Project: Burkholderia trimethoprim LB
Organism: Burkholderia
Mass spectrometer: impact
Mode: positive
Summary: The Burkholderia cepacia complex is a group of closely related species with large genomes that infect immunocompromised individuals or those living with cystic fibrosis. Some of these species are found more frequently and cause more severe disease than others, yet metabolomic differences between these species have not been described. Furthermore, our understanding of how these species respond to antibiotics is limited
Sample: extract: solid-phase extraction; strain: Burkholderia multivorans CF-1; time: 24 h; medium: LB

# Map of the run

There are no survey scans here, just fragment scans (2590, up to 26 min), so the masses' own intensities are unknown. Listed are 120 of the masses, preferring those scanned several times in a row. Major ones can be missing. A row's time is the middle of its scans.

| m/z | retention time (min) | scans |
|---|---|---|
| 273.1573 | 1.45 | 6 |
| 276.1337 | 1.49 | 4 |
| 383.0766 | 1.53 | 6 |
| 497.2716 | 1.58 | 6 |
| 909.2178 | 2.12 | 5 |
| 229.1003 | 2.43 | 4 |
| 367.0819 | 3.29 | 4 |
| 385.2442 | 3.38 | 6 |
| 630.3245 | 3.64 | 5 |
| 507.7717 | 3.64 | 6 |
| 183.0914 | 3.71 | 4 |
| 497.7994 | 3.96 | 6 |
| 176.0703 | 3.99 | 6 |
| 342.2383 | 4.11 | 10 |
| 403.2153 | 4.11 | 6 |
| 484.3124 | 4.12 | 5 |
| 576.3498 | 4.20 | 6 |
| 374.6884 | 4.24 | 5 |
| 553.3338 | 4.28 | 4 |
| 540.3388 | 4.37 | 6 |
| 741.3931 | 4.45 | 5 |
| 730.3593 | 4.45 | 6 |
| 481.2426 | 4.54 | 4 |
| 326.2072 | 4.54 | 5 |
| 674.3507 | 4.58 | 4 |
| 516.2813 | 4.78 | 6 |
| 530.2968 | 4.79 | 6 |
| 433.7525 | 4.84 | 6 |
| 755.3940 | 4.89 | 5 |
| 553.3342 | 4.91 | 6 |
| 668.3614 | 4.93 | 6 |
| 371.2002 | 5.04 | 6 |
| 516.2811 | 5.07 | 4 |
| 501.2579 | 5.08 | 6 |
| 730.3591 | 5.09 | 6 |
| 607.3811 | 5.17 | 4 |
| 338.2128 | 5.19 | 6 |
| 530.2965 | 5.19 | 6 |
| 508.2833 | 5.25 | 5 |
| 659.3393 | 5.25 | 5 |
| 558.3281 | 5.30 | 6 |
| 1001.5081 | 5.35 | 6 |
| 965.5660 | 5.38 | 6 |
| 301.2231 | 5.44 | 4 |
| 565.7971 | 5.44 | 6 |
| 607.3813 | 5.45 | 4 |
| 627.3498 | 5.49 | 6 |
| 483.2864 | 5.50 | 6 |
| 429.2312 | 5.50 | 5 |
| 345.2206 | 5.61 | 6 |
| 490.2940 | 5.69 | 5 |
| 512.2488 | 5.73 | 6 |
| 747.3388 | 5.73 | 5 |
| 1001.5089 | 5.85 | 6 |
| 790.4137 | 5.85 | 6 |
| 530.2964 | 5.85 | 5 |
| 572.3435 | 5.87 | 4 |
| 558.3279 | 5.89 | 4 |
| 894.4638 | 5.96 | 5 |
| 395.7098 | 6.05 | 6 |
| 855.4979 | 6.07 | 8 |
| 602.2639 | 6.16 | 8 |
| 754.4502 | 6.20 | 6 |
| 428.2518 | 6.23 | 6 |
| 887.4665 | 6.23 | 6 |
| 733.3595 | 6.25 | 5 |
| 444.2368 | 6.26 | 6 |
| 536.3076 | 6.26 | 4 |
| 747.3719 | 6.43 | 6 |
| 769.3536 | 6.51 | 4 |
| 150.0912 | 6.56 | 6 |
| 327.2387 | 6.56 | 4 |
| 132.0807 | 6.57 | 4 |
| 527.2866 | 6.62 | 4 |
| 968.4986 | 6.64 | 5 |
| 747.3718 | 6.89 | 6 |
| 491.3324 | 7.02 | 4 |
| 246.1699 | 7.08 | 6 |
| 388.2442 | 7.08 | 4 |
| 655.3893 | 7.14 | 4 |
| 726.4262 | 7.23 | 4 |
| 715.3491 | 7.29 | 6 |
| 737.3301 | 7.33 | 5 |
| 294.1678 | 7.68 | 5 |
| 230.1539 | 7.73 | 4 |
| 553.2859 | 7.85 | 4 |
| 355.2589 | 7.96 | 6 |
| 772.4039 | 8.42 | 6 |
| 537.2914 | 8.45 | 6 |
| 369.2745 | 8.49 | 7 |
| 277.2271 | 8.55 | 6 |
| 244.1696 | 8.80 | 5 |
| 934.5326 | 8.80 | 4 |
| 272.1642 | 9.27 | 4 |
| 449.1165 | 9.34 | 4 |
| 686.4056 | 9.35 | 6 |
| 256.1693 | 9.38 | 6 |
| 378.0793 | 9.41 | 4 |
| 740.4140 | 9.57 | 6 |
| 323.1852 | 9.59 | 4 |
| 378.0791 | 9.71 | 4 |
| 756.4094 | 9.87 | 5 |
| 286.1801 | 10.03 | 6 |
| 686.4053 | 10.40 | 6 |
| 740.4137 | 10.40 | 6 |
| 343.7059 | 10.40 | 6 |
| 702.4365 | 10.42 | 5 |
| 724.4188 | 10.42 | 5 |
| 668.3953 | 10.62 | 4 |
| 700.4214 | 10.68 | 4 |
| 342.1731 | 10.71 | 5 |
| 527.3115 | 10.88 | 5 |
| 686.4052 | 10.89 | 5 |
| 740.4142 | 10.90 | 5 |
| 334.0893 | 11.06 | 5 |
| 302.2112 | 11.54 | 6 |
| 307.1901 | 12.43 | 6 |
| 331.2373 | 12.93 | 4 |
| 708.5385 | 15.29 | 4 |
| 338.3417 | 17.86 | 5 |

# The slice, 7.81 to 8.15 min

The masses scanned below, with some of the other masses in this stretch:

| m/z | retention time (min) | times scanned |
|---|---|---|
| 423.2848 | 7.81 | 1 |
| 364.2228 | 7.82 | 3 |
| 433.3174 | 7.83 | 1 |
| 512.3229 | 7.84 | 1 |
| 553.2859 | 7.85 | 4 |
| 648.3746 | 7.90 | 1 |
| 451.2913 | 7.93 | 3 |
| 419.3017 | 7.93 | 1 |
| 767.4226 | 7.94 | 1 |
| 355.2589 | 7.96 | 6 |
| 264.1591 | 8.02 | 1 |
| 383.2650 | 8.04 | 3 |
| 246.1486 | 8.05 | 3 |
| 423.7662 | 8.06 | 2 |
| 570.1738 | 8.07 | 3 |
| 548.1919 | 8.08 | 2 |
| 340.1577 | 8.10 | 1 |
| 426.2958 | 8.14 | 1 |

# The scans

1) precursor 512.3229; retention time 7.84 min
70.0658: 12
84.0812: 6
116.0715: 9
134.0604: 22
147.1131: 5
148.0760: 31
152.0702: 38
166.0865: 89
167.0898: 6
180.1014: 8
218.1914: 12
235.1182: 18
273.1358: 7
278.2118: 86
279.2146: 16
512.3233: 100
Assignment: Low-mass fragments fit 166.0865 C9H12NO2+, 152.0702 C8H10NO2+, 147.1131 C6H15N2O2+, 84.0812 C5H10N+. Candidate ion formulas, none certain: C28H42N5O4+, score 0.11.

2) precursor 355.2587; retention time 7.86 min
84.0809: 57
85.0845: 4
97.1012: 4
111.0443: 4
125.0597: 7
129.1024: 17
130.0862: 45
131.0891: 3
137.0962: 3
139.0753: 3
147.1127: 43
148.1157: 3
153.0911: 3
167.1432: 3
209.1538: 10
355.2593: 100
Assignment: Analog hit: FA 13:1 amide of lysine | [M+H]+ | delta +13.9793 | +O -H2. Likely C19H34N2O4, observed as [M+H]+. Probably CH2 oxidized to a carbonyl; the site is not known. The link is tentative.
Annotated peaks: m/z 84.0809 C5H10N+ | m/z 97.1012 C7H13+ | m/z 111.0443 C6H7O2+ | m/z 125.0597 C7H9O2+ | m/z 129.1024 C6H13N2O+ | m/z 130.0862 C6H12NO2+ | m/z 147.1127 C6H15N2O2+ | m/z 209.1538 C13H21O2+ | m/z 355.2593 C19H35N2O4+ (precursor)

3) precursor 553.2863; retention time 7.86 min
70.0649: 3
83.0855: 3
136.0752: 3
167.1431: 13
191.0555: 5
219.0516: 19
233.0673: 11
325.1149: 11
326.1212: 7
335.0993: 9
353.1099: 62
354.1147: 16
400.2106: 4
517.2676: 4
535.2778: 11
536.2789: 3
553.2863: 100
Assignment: Low-mass fragments fit 167.1431 C11H19O+, 70.0649 C4H8N+.

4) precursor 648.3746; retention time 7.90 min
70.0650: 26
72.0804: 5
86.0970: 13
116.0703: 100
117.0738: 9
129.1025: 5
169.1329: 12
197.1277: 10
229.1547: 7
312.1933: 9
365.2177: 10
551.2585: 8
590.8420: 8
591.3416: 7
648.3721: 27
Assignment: Low-mass fragments fit 129.1025 C6H13N2O+, 116.0703 C5H10NO2+, 72.0804 C4H10N+, 70.0650 C4H8N+. Candidate ion formulas, none certain: C36H50N5O6+, score 0.09.

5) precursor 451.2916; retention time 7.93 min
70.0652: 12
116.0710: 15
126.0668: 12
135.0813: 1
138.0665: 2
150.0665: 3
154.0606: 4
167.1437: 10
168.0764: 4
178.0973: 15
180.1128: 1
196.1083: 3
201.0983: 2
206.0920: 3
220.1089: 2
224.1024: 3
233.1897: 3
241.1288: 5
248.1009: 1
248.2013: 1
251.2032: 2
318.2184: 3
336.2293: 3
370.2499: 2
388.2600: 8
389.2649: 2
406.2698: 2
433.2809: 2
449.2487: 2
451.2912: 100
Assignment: Best ion formula, uncertain: C23H39N4O5+.
Annotated peaks: m/z 70.0652 C4H8N+ | m/z 116.0710 C5H10NO2+ | m/z 126.0668 C5H8N3O+ | m/z 135.0813 C9H11O+ | m/z 138.0665 C6H8N3O+ | m/z 150.0665 C7H8N3O+ | m/z 154.0606 C6H8N3O2+ | m/z 167.1437 C11H19O+ | m/z 168.0764 C7H10N3O2+ | m/z 178.0973 C9H12N3O+ | m/z 180.1128 C9H14N3O+ | m/z 196.1083 C9H14N3O2+ | m/z 201.0983 C7H13N4O3+ | m/z 206.0920 C10H12N3O2+ | m/z 220.1089 C13H16O3+• | m/z 224.1024 C10H14N3O3+ | m/z 233.1897 C16H25O+ | m/z 241.1288 C10H17N4O3+ | m/z 248.2013 C16H26NO+ | m/z 336.2293 C20H32O4+• | m/z 370.2499 C22H32N3O2+ | m/z 388.2600 C22H34N3O3+ loss of CH5NO2 | m/z 406.2698 C22H36N3O4+ loss of CH3NO | m/z 433.2809 C23H37N4O4+ loss of H2O | m/z 451.2912 C23H39N4O5+ (precursor)

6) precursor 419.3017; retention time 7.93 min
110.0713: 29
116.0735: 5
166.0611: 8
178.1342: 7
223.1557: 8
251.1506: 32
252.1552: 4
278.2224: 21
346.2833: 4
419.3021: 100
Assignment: Low-mass fragments fit 110.0713 C5H8N3+. Candidate ion formulas, none certain: C23H39N4O3+, score 0.34.

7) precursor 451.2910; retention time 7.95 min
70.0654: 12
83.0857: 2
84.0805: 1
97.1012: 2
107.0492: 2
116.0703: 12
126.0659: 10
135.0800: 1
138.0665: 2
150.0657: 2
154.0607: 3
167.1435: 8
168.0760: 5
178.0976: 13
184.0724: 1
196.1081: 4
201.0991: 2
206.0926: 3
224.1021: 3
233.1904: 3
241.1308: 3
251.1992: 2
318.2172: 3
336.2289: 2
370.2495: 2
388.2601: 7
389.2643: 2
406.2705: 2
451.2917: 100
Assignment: Best ion formula, uncertain: C23H39N4O5+.
Annotated peaks: m/z 70.0654 C4H8N+ | m/z 83.0857 C6H11+ | m/z 84.0805 C5H10N+ | m/z 97.1012 C7H13+ | m/z 107.0492 C7H7O+ | m/z 116.0703 C5H10NO2+ | m/z 126.0659 C5H8N3O+ | m/z 135.0800 C9H11O+ | m/z 138.0665 C6H8N3O+ | m/z 150.0657 C7H8N3O+ | m/z 154.0607 C6H8N3O2+ | m/z 167.1435 C11H19O+ | m/z 168.0760 C7H10N3O2+ | m/z 178.0976 C9H12N3O+ | m/z 196.1081 C9H14N3O2+ | m/z 206.0926 C10H12N3O2+ | m/z 224.1021 C10H14N3O3+ | m/z 233.1904 C16H25O+ | m/z 241.1308 C12H19NO4+• | m/z 251.1992 C14H25N3O+• | m/z 318.2172 C18H28N3O2+ | m/z 336.2289 C18H30N3O3+ | m/z 370.2495 C22H32N3O2+ | m/z 388.2601 C22H34N3O3+ loss of CH5NO2 | m/z 406.2705 C22H36N3O4+ loss of CH3NO | m/z 451.2917 C23H39N4O5+ (precursor)

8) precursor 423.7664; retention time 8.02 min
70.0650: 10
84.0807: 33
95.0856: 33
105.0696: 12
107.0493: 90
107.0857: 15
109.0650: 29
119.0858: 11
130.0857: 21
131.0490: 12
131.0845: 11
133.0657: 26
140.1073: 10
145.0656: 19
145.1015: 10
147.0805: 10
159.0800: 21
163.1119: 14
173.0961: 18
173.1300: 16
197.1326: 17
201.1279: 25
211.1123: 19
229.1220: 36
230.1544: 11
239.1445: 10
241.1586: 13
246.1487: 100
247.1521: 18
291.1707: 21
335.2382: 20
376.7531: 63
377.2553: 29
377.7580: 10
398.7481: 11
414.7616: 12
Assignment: Low-mass fragments fit 163.1119 C11H15O+, 159.0800 C11H11O+, 145.1015 C11H13+, 140.1073 C8H14NO+, 130.0857 C6H12NO2+, 119.0858 C9H11+, 109.0650 C7H9O+, 107.0857 C8H11+, 107.0493 C7H7O+, 105.0696 C8H9+, 95.0856 C7H11+, 84.0807 C5H10N+, 70.0650 C4H8N+.

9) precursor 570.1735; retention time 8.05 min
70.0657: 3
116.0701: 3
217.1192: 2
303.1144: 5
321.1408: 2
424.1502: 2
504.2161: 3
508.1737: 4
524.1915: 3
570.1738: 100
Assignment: Likely Burkholdac B, CCC(C)C1NC(=O)C2CSSCCC=CC(CC(=O)NC(CCSC)C(=O)N2)OC(=O)CC1O or a close isomer (C23H37N3O6S3, [M+Na]+). A better scan would help confirm this.
Annotated peaks: m/z 70.0657 C4H8N+ | m/z 116.0701 C5H10NO2+ | m/z 217.1192 C12H18NaO2+ | m/z 321.1408 C20H21N2S+ | m/z 424.1502 C17H27N3NaO6S+ | m/z 508.1737 C22H35N3NaO3S3+ loss of CH2O3 | m/z 570.1738 C23H37N3NaO6S3+ (precursor)
Ranked candidates for C23H37N3O6S3 [M+Na]+: Burkholdac B, CCC(C)C1NC(=O)C2CSSCCC=CC(CC(=O)NC(CCSC)C(=O)N2)OC(=O)CC1O 21% | CSCCC1NC(=O)CC2C=CCCSSCC(NC1=O)C(=O)NC(CC(C)C)C(O)CC(=O)O2 8% | something else 71%

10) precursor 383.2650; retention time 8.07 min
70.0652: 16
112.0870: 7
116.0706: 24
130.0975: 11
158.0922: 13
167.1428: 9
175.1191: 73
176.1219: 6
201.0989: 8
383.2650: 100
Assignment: Likely formula C19H34N4O4 ([M+H]+, ion C19H35N4O4+). Likely class: Carboxylic acids and derivatives.
Annotated peaks: m/z 70.0652 C4H8N+ | m/z 112.0870 C5H10N3+ | m/z 116.0706 C5H10NO2+ | m/z 130.0975 C5H12N3O+ | m/z 158.0922 C6H12N3O2+ | m/z 167.1428 C11H19O+ | m/z 175.1191 C6H15N4O2+ | m/z 201.0989 C7H13N4O3+ | m/z 383.2650 C19H35N4O4+ (precursor)

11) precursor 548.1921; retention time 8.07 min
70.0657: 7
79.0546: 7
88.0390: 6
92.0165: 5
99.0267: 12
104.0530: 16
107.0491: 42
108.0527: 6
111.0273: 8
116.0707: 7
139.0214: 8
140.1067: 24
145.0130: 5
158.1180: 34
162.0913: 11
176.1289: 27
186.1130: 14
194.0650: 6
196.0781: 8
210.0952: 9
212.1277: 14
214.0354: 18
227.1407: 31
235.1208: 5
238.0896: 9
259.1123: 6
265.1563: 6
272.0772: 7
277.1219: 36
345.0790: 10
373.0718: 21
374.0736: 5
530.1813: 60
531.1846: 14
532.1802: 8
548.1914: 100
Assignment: Elutes with scan 9, and together they fit one molecule, C23H37N3O6S3, as [M+Na]+ there and [M+H]+ here. That would make the ion C23H38N3O6S3+.
Annotated peaks: m/z 70.0657 C4H8N+ | m/z 79.0546 C6H7+ | m/z 88.0390 C3H6NO2+ | m/z 92.0165 C2H6NOS+ | m/z 99.0267 C5H7S+ | m/z 104.0530 C4H10NS+ | m/z 107.0491 C7H7O+ | m/z 116.0707 C5H10NO2+ | m/z 139.0214 C7H7OS+ | m/z 140.1067 C8H14NO+ | m/z 158.1180 C8H16NO2+ | m/z 162.0913 C10H12NO+ | m/z 176.1289 C8H18NO3+ | m/z 186.1130 C9H16NO3+ | m/z 194.0650 C6H12NO6+ | m/z 196.0781 C10H14NOS+ | m/z 210.0952 C11H16NOS+ | m/z 212.1277 C11H18NO3+ | m/z 227.1407 C14H17N3+• | m/z 238.0896 C12H16NO2S+ | m/z 259.1123 C19H15O+ | m/z 265.1563 C17H19N3+• | m/z 272.0772 C12H18NO2S2+ | m/z 373.0718 C15H21N2O3S3+ | m/z 530.1813 C23H36N3O5S3+ loss of H2O | m/z 548.1914 C23H38N3O6S3+ (precursor)

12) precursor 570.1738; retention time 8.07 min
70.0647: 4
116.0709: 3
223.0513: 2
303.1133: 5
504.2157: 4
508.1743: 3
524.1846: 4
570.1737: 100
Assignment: Likely Burkholdac B, CCC(C)C1NC(=O)C2CSSCCC=CC(CC(=O)NC(CCSC)C(=O)N2)OC(=O)CC1O or a close isomer (C23H37N3O6S3, [M+Na]+). A better scan would help confirm this.
Annotated peaks: m/z 70.0647 C4H8N+ | m/z 116.0709 C5H10NO2+ | m/z 508.1743 C22H35N3NaO3S3+ loss of CH2O3 | m/z 524.1846 C22H35N3NaO6S2+ loss of CH2S | m/z 570.1737 C23H37N3NaO6S3+ (precursor)
Ranked candidates for C23H37N3O6S3 [M+Na]+: Burkholdac B, CCC(C)C1NC(=O)C2CSSCCC=CC(CC(=O)NC(CCSC)C(=O)N2)OC(=O)CC1O 21% | CSCCC1NC(=O)CC2C=CCCSSCC(NC1=O)C(=O)NC(CC(C)C)C(O)CC(=O)O2 8% | something else 71%

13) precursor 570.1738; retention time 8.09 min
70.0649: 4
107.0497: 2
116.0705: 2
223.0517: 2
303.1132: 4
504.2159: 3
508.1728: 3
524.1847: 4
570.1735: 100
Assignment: Likely Burkholdac B, CCC(C)C1NC(=O)C2CSSCCC=CC(CC(=O)NC(CCSC)C(=O)N2)OC(=O)CC1O or a close isomer (C23H37N3O6S3, [M+Na]+). A better scan would help confirm this.
Annotated peaks: m/z 70.0649 C4H8N+ | m/z 107.0497 C7H7O+ | m/z 116.0705 C5H10NO2+ | m/z 508.1728 C22H35N3NaO3S3+ loss of CH2O3 | m/z 524.1847 C22H35N3NaO6S2+ loss of CH2S | m/z 570.1735 C23H37N3NaO6S3+ (precursor)
Ranked candidates for C23H37N3O6S3 [M+Na]+: Burkholdac B, CCC(C)C1NC(=O)C2CSSCCC=CC(CC(=O)NC(CCSC)C(=O)N2)OC(=O)CC1O 21% | CSCCC1NC(=O)CC2C=CCCSSCC(NC1=O)C(=O)NC(CC(C)C)C(O)CC(=O)O2 8% | something else 71%

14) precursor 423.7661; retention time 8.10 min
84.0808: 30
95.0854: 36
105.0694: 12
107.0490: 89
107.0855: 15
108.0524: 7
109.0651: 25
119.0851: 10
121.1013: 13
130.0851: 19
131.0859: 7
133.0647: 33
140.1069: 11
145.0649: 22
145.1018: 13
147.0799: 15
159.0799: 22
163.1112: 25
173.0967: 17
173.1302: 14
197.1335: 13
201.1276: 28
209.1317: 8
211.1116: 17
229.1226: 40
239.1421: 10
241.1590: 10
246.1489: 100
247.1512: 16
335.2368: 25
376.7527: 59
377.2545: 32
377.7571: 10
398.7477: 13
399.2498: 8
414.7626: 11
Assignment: Low-mass fragments fit 163.1112 C11H15O+, 159.0799 C11H11O+, 147.0799 C10H11O+, 140.1069 C8H14NO+, 121.1013 C9H13+, 119.0851 C9H11+, 109.0651 C7H9O+, 107.0855 C8H11+, 107.0490 C7H7O+, 105.0694 C8H9+, 95.0854 C7H11+, 84.0808 C5H10N+.

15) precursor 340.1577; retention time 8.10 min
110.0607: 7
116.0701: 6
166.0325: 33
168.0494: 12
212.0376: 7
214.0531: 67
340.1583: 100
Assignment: Low-mass fragments fit 116.0701 C5H10NO2+. Candidate ion formulas, none certain: C17H26NO4S+, score 0.25.

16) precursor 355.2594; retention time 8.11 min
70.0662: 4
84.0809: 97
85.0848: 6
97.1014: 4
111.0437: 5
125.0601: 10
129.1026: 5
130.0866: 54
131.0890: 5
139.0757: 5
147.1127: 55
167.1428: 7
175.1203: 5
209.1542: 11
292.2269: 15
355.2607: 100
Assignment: Likely formula C19H34N2O4 ([M+H]+, ion C19H35N2O4+). Likely class: Carboxylic acids and derivatives.
Annotated peaks: m/z 84.0809 C5H10N+ | m/z 97.1014 C7H13+ | m/z 111.0437 C6H7O2+ | m/z 125.0601 C7H9O2+ | m/z 129.1026 C6H13N2O+ | m/z 130.0866 C6H12NO2+ | m/z 139.0757 C8H11O2+ | m/z 147.1127 C6H15N2O2+ | m/z 167.1428 C11H19O+ | m/z 209.1542 C13H21O2+ | m/z 292.2269 C18H30NO2+ loss of CH5NO2 | m/z 355.2607 C19H35N2O4+ (precursor)

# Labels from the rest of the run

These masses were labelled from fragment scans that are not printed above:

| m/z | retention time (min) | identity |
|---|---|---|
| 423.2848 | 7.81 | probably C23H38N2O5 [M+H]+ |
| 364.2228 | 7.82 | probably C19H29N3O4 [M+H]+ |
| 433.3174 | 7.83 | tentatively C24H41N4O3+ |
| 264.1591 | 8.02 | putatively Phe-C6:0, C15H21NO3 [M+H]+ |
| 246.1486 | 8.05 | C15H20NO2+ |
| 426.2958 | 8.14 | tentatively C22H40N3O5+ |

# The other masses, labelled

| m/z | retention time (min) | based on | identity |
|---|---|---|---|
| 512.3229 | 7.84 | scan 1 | no label |
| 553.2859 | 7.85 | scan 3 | no label |
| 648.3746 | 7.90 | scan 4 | no label |
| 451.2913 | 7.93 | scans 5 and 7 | tentatively C23H39N4O5+ |
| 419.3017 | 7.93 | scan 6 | no label |
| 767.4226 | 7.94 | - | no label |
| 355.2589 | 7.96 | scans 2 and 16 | probably C19H34N2O4 [M+H]+ |
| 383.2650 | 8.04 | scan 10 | probably C19H34N4O4 [M+H]+ |
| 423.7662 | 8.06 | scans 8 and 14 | no label |
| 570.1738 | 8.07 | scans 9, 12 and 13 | likely Burkholdac B or an isomer, C23H37N3O6S3 [M+Na]+ |
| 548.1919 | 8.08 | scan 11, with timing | probably [M+H]+ of the molecule that gives 570.1738 (likely Burkholdac B or an isomer) |
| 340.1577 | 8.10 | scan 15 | no label |

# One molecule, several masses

- At 8.07 min, 2 masses probably come from one molecule, likely Burkholdac B or an isomer (C23H37N3O6S3): 570.1738 [M+Na]+ and 548.1919 [M+H]+.